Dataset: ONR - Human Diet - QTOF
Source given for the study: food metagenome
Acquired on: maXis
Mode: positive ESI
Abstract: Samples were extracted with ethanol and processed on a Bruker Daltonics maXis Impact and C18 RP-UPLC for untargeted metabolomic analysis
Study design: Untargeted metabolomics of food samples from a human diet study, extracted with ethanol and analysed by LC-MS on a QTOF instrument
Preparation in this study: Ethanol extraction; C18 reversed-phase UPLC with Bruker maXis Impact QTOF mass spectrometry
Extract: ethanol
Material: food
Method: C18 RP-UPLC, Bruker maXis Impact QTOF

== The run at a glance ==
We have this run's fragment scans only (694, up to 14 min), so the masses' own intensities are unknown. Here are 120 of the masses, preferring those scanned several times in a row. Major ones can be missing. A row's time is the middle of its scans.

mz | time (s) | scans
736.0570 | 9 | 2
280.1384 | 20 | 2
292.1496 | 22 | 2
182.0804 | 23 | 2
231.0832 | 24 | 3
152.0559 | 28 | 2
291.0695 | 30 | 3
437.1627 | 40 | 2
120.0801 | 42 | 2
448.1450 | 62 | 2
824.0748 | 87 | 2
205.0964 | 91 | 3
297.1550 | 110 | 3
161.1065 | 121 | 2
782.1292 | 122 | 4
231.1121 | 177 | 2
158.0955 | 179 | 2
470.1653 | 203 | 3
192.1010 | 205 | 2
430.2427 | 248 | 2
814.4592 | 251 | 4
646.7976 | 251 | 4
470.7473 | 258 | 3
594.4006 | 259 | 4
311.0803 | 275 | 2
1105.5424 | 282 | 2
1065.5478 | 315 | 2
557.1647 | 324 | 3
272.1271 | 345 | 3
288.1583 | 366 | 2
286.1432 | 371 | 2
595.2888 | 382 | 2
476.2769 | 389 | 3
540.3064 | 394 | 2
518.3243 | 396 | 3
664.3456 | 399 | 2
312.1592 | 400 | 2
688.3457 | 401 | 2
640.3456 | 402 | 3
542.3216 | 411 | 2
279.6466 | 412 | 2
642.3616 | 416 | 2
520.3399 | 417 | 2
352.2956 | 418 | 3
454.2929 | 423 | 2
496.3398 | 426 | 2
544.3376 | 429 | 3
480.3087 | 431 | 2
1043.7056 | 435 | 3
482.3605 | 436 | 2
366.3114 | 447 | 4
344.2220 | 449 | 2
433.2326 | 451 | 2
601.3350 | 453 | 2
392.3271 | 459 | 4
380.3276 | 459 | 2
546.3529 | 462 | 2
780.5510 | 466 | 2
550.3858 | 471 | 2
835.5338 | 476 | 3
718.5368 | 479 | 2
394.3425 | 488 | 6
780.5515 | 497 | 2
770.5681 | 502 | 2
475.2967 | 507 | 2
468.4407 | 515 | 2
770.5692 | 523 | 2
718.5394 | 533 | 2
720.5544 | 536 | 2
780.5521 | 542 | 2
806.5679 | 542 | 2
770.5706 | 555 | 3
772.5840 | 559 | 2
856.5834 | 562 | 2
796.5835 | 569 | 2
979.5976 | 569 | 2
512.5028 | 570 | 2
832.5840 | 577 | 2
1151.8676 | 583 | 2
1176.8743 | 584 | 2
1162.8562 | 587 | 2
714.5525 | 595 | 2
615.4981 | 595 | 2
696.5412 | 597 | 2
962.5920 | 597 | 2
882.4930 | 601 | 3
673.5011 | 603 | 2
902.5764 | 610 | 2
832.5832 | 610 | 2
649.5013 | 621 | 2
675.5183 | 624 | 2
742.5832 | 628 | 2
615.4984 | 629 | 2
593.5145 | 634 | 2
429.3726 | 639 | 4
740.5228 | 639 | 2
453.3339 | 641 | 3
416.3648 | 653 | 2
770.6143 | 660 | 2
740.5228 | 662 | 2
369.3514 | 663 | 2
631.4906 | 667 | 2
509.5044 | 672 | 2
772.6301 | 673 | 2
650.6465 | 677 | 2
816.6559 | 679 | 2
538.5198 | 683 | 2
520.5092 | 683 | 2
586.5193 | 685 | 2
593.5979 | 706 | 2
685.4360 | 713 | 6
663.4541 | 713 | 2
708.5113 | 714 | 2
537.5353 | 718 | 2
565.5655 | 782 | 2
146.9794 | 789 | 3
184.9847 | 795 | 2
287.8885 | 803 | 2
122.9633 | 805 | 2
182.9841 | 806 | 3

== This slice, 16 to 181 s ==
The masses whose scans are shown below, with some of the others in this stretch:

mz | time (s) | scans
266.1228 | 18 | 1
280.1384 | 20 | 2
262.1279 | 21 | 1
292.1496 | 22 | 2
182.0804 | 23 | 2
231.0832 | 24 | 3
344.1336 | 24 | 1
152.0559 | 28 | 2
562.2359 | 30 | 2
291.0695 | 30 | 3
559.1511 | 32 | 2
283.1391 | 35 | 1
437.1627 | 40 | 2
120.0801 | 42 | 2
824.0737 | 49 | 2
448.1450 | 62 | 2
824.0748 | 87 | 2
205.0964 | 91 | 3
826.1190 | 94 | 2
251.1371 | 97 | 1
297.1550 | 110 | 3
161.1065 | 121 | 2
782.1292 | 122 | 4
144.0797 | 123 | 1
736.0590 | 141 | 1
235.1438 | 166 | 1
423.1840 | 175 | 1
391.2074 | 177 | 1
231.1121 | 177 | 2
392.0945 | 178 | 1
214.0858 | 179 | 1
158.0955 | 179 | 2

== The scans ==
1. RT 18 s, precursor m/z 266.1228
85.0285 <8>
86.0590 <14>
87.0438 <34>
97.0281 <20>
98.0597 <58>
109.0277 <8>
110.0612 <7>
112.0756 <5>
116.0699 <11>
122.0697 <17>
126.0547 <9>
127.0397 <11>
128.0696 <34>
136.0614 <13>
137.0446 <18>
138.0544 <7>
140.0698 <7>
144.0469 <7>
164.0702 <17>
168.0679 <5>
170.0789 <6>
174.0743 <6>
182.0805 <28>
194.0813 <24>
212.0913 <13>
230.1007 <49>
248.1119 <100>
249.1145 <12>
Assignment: Composition C10H20NO7+; not identified further.
Peaks: 248.1119: C10H18NO6+ (loss of H2O) | 230.1007: C10H16NO5+ (loss of 2 H2O) | 212.0913: C10H14NO4+ (loss of 3 H2O) | 194.0813: C10H12NO3+ | 182.0805: C9H12NO3+ | 174.0743: C7H12NO4+ (loss of C3H8O3) | 164.0702: C9H10NO2+ | 140.0698: C7H10NO2+ | 138.0544: C7H8NO2+ | 137.0446: C4H9O5+ | 128.0696: C6H10NO2+ | 126.0547: C6H8NO2+ | 116.0699: C5H10NO2+ | 112.0756: C6H10NO+ | 109.0277: C6H5O2+ | 98.0597: C5H8NO+ | 97.0281: C5H5O2+ | 87.0438: C4H7O2+ | 86.0590: C4H8NO+ | 85.0285: C4H5O2+

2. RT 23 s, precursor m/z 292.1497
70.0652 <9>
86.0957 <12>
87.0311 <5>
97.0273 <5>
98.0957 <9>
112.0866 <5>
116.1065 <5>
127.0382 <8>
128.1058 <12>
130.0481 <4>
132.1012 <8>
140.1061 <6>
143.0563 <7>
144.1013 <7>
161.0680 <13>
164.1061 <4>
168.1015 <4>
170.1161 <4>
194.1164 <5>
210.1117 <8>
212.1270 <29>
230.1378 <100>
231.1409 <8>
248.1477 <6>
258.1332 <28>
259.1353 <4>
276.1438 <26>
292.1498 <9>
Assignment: By mass alone: 98.0957 C6H12N+, 86.0957 C5H12N+, 70.0652 C4H8N+. Formula candidates: C11H22N3O6+, score 0.12. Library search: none.

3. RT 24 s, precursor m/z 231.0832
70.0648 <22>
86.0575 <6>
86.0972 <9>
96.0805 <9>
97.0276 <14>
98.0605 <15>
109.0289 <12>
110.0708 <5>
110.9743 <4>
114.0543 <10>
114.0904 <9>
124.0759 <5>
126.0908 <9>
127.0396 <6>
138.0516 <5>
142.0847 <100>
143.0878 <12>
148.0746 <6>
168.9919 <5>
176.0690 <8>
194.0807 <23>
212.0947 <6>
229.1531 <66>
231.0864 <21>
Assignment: By mass alone: 114.0543 C5H8NO2+, 96.0805 C6H10N+, 70.0648 C4H8N+. No formula scored well. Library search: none.

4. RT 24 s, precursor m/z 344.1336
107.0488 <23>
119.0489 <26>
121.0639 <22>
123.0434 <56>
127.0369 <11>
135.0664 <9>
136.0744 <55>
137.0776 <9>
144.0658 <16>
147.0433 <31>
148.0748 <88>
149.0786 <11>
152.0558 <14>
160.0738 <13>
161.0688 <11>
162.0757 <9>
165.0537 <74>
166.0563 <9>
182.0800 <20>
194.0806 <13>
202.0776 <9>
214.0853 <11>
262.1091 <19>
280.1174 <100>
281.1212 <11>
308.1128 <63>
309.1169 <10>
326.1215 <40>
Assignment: Composition C15H22NO8+; not identified further.
Peaks: 326.1215: C15H20NO7+ (loss of H2O) | 308.1128: C15H18NO6+ (loss of 2 H2O) | 280.1174: C14H18NO5+ (loss of CH2O2 + H2O) | 214.0853: C13H12NO2+ | 194.0806: C10H12NO3+ | 182.0800: C9H12NO3+ | 165.0537: C9H9O3+ | 162.0757: C6H12NO4+ | 148.0748: C9H10NO+ | 147.0433: C9H7O2+ | 144.0658: C6H10NO3+ | 136.0744: C8H10NO+ | 123.0434: C7H7O2+ | 121.0639: C8H9O+ | 119.0489: C8H7O+ | 107.0488: C7H7O+

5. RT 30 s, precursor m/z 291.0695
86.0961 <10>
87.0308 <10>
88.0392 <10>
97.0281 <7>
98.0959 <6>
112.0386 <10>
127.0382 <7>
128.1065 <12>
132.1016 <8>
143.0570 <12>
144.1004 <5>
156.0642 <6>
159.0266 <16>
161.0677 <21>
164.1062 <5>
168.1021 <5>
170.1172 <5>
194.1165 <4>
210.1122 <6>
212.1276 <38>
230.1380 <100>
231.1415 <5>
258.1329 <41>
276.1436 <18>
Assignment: Composition C10H12N4NaO5+; not identified further. Much of the strong signal is not assigned to this ion.

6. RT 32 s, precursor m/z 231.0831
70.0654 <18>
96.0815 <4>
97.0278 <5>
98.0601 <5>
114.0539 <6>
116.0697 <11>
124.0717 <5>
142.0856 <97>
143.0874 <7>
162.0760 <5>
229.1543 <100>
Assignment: By mass alone: 114.0539 C5H8NO2+. No formula scored well. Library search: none.

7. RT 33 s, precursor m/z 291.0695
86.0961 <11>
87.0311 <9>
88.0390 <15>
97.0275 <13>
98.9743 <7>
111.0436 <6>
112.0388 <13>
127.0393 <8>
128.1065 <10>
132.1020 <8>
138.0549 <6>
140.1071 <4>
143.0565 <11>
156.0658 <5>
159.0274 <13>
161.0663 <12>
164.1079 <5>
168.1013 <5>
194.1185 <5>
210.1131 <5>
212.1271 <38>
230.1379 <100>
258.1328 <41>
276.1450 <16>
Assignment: Composition C10H12N4NaO5+; not identified further. Much of the strong signal is not assigned to this ion.

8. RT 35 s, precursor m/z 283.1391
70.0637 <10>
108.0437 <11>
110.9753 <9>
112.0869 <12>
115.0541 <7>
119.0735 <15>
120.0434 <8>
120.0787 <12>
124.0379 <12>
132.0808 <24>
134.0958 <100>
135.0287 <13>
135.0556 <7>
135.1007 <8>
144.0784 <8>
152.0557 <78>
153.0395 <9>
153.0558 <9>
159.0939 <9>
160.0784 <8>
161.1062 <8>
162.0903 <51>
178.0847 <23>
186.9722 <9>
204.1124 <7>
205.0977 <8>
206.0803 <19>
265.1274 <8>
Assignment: By mass alone: 161.1062 C10H13N2+, 134.0958 C9H12N+. No formula scored well. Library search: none.

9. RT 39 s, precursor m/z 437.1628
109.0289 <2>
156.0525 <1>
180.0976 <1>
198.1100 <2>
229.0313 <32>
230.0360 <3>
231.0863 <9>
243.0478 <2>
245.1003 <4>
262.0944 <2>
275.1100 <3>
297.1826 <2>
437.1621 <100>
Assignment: Mass differences fit C6H10O5 to 275.1100. By mass alone: 109.0289 C6H5O2+. No formula scored well. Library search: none.

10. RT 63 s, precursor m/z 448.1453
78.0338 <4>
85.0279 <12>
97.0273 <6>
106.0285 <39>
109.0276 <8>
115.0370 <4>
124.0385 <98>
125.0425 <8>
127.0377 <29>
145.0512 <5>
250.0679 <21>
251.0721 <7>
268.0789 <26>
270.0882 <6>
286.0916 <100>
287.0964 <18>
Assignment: C18H26NO12+; most likely C18H25NO12 as [M+H]+. No structure assigned.
Peaks: 286.0916: C12H16NO7+ | 268.0789: C12H14NO6+ | 127.0377: C6H7O3+ | 124.0385: C6H6NO2+ | 109.0276: C6H5O2+ | 106.0285: C6H4NO+ | 97.0273: C5H5O2+ | 85.0279: C4H5O2+ | 78.0338: C5H4N+
Possible structures for C18H25NO12 [M+H]+ (probability): O=C(OCC1OC(OC2(CO)OC(CO)C(O)C2O)C(O)C(O)C1O)c1cccnc1 (in silico) (16%) | O=C(OCC1OC(OC2OC(CO)C(O)C(O)C2O)C(O)C(O)C1O)c1cccnc1 (in silico) (5%) | none of these (79%)

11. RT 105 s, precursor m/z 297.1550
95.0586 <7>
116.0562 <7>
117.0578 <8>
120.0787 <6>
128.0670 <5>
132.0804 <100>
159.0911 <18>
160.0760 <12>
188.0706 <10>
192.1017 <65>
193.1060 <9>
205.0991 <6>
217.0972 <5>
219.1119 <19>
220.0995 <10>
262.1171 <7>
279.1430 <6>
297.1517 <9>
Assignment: Ion formula probably C13H21N4O4+.
Peaks: 297.1517: precursor | 279.1430: C13H19N4O3+ (loss of H2O) | 262.1171: C13H16N3O3+ (loss of H2O + NH3) | 219.1119: C12H15N2O2+ (loss of CH6N2O2) | 217.0972: C12H13N2O2+ | 192.1017: C11H14NO2+ | 188.0706: C11H10NO2+ | 160.0760: C10H10NO+ | 159.0911: C10H11N2+ | 132.0804: C9H10N+
Possible structures for C13H20N4O4 [M+H]+ (probability): COC(=O)C(CCCNC(=N)N)n1c(C=O)ccc1CO (in silico) (15%) | none of these (85%)

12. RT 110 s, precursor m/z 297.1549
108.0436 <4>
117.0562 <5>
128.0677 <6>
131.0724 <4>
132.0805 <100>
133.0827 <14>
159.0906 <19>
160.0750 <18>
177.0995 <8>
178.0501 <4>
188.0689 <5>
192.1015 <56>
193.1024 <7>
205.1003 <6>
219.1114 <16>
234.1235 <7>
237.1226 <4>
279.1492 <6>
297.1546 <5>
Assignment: Ion formula probably C13H21N4O4+.
Peaks: 297.1546: precursor | 237.1226: C12H17N2O3+ (loss of CH4N2O) | 234.1235: C12H16N3O2+ (loss of CH5NO2) | 219.1114: C12H15N2O2+ (loss of CH6N2O2) | 192.1015: C11H14NO2+ | 188.0689: C11H10NO2+ | 178.0501: C9H8NO3+ | 160.0750: C10H10NO+ | 159.0906: C10H11N2+ | 132.0805: C9H10N+ | 108.0436: C6H6NO+
Possible structures for C13H20N4O4 [M+H]+ (probability): COC(=O)C(CCCNC(=N)N)n1c(C=O)ccc1CO (in silico) (15%) | none of these (85%)

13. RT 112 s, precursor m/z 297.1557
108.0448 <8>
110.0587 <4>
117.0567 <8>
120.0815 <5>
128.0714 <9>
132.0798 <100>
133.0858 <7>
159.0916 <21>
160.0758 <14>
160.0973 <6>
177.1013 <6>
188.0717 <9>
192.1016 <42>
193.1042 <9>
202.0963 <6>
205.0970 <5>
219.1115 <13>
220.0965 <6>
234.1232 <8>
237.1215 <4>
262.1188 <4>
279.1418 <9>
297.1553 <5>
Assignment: Ion formula probably C13H21N4O4+.
Peaks: 297.1553: precursor | 262.1188: C13H16N3O3+ (loss of H2O + NH3) | 237.1215: C12H17N2O3+ (loss of CH4N2O) | 234.1232: C12H16N3O2+ (loss of CH5NO2) | 220.0965: C12H14NO3+ (loss of CH7N3O) | 219.1115: C12H15N2O2+ (loss of CH6N2O2) | 205.0970: C11H13N2O2+ (loss of C2H8N2O2) | 202.0963: C11H12N3O+ | 192.1016: C11H14NO2+ | 177.1013: C10H13N2O+ | 160.0758: C10H10NO+ | 159.0916: C10H11N2+ | 132.0798: C9H10N+ | 110.0587: C6H8NO+ | 108.0448: C6H6NO+
Possible structures for C13H20N4O4 [M+H]+ (probability): COC(=O)C(CCCNC(=N)N)n1c(C=O)ccc1CO (in silico) (15%) | none of these (85%)

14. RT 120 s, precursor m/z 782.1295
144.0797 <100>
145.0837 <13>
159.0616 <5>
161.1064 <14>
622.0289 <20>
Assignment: By mass alone: 161.1064 C10H13N2+, 144.0797 C10H10N+. No formula scored well. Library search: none.

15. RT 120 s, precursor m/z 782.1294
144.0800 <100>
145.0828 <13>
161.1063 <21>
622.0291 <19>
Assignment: By mass alone: 161.1063 C10H13N2+, 144.0800 C10H10N+. No formula scored well. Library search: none.

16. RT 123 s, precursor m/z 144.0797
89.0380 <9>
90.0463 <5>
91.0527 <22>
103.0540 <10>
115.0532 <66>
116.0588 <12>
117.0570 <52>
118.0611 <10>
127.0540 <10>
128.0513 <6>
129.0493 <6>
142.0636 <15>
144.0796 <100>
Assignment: Composition C10H10N+; not identified further.
Peaks: 144.0796: precursor | 127.0540: C10H7+ (loss of NH3) | 117.0570: C8H7N+• | 115.0532: C9H7+ (loss of CH3N) | 103.0540: C8H7+ (loss of C2H3N) | 89.0380: C7H5+ (loss of C3H5N)

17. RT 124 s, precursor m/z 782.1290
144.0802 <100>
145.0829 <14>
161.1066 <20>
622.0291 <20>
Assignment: By mass alone: 161.1066 C10H13N2+, 144.0802 C10H10N+. No formula scored well. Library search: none.

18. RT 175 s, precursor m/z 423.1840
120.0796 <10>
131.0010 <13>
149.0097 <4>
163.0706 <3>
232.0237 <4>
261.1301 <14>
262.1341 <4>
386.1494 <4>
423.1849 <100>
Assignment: Mass differences fit C6H10O5 to 261.1301. By mass alone: 120.0796 C8H10N+. No formula scored well. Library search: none.

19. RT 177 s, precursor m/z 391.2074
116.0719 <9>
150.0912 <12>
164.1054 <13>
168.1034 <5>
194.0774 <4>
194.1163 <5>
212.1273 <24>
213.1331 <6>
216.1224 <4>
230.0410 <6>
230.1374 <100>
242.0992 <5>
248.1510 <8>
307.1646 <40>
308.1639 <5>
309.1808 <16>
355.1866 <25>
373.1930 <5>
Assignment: C17H31N2O8+; most likely C17H30N2O8 as [M+H]+. No structure assigned.
Peaks: 373.1930: C17H29N2O7+ (loss of H2O) | 355.1866: C17H27N2O6+ (loss of 2 H2O) | 309.1808: C16H25N2O4+ | 307.1646: C16H23N2O4+ | 230.1374: C11H20NO4+ | 216.1224: C10H18NO4+ | 212.1273: C11H18NO3+ | 194.1163: C11H16NO2+ | 164.1054: C10H14NO+ | 150.0912: C9H12NO+
Possible structures for C17H30N2O8 [M+H]+ (probability): CC(C)CC(NCC(=O)C(O)C(O)C(O)CO)C(=O)N1CCCC1C(=O)O (in silico) (17%) | CCC(C)C(NCC(=O)C(O)C(O)C(O)CO)C(=O)N1CCCC1C(=O)O (in silico) (3%) | none of these (80%)

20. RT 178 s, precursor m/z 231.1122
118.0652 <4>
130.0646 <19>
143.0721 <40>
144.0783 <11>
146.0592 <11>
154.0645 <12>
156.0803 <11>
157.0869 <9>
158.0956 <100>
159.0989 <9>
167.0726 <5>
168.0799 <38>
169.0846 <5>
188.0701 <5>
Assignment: C13H14N2O2, seen as [M+H]+. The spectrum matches Tetrahydroharman-3-carboxylic acid, CC1NC(C(=O)O)Cc2c1[nH]c1ccccc21 (MSI level 2).
Peaks: 188.0701: C11H10NO2+ (loss of C2H5N) | 168.0799: C12H10N+ (loss of CH5NO2) | 158.0956: C11H12N+ (loss of C2H3NO2) | 156.0803: C11H10N+ (loss of C2H5NO2) | 154.0645: C11H8N+ (loss of C2H7NO2) | 146.0592: C9H8NO+ (loss of C4H7NO) | 143.0721: C10H9N+• | 130.0646: C9H8N+ indolylmethyl (quinolinium) | 118.0652: C8H8N+

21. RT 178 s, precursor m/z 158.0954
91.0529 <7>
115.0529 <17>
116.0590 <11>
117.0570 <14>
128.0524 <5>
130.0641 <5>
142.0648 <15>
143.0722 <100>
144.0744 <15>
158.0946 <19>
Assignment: Composition C11H12N+; not identified further. May be an in-source fragment.
Peaks: 158.0946: precursor | 143.0722: C10H9N+• | 142.0648: C10H8N+ (loss of CH4) | 130.0641: C9H8N+ (loss of C2H4) | 117.0570: C8H7N+• | 115.0529: C9H7+ (loss of C2H5N) | 91.0529: C7H7+ (loss of C4H5N)

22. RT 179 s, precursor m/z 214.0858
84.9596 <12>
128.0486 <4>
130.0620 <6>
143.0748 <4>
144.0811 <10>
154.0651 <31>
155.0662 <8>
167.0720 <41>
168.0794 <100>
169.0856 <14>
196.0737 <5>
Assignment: Comes out with scan 20, and the two masses fit one molecule, C13H14N2O2, as [M+H]+ there and [M+H-NH3]+ here. So this ion is probably C13H12NO2+.
Peaks: 196.0737: C13H10NO+ (loss of H2O) | 168.0794: C12H10N+ (loss of CH2O2) | 167.0720: C12H9N+• | 154.0651: C11H8N+ (loss of C2H4O2) | 144.0811: C10H10N+ (loss of C3H2O2) | 128.0486: C9H6N+ (loss of C4H6O2)
Possible structures for C13H11NO2 [M+H]+ (probability): 5-(1H-indol-3-yl)penta-2,4-dienoic acid, O=C(O)C=CC=Cc1c[nH]c2ccccc12 (7%) | 2-(3H-pyrrolo[1,2-a]indol-3-yl)acetic acid, O=C(O)CC1C=Cn2c1cc1ccccc12 (5%) | none of these (88%)

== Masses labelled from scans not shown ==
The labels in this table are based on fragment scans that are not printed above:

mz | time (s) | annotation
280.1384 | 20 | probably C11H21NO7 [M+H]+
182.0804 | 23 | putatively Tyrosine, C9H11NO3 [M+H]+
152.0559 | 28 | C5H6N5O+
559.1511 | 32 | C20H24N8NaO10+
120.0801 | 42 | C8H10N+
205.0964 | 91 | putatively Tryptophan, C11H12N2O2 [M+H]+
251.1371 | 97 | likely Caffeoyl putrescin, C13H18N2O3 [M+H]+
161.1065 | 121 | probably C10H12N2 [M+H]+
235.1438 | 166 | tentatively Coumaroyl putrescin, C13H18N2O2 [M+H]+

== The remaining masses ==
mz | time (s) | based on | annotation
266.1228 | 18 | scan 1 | C10H20NO7+
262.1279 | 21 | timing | probably [M+H-H2O]+ of the molecule that gives 280.1384 (C11H21NO7)
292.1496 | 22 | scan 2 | unlabelled
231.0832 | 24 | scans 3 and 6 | unlabelled
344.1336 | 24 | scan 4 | C15H22NO8+
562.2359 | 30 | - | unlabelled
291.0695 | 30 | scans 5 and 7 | probably C10H12N4NaO5+ (the spectrum may be mixed)
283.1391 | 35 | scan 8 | unlabelled
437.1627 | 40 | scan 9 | unlabelled
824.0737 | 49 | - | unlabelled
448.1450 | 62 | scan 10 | probably C18H25NO12 [M+H]+
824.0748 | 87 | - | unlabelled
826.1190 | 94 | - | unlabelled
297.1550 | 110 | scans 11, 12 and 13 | tentatively C13H21N4O4+
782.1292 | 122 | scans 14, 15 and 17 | unlabelled
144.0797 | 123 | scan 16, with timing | probably [M+H-NH3]+ of the molecule that gives 161.1065 (C10H12N2)
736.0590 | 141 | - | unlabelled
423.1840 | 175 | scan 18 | unlabelled
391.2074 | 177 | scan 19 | probably C17H30N2O8 [M+H]+
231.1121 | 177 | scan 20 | putatively Tetrahydroharman-3-carboxylic acid, C13H14N2O2 [M+H]+
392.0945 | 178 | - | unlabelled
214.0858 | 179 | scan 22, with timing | probably [M+H-NH3]+ of the molecule that gives 231.1121 (putatively Tetrahydroharman-3-carboxylic acid)
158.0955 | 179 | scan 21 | C11H12N+

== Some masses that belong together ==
- At 20 s, 2 masses probably come from one molecule, C11H21NO7: 280.1384 [M+H]+ and 262.1279 [M+H-H2O]+.
- At 121 s, 2 masses probably come from one molecule, C10H12N2: 161.1065 [M+H]+ and 144.0797 [M+H-NH3]+.
- At 177 s, 2 masses probably come from one molecule, putatively Tetrahydroharman-3-carboxylic acid (C13H14N2O2): 231.1121 [M+H]+ and 214.0858 [M+H-NH3]+.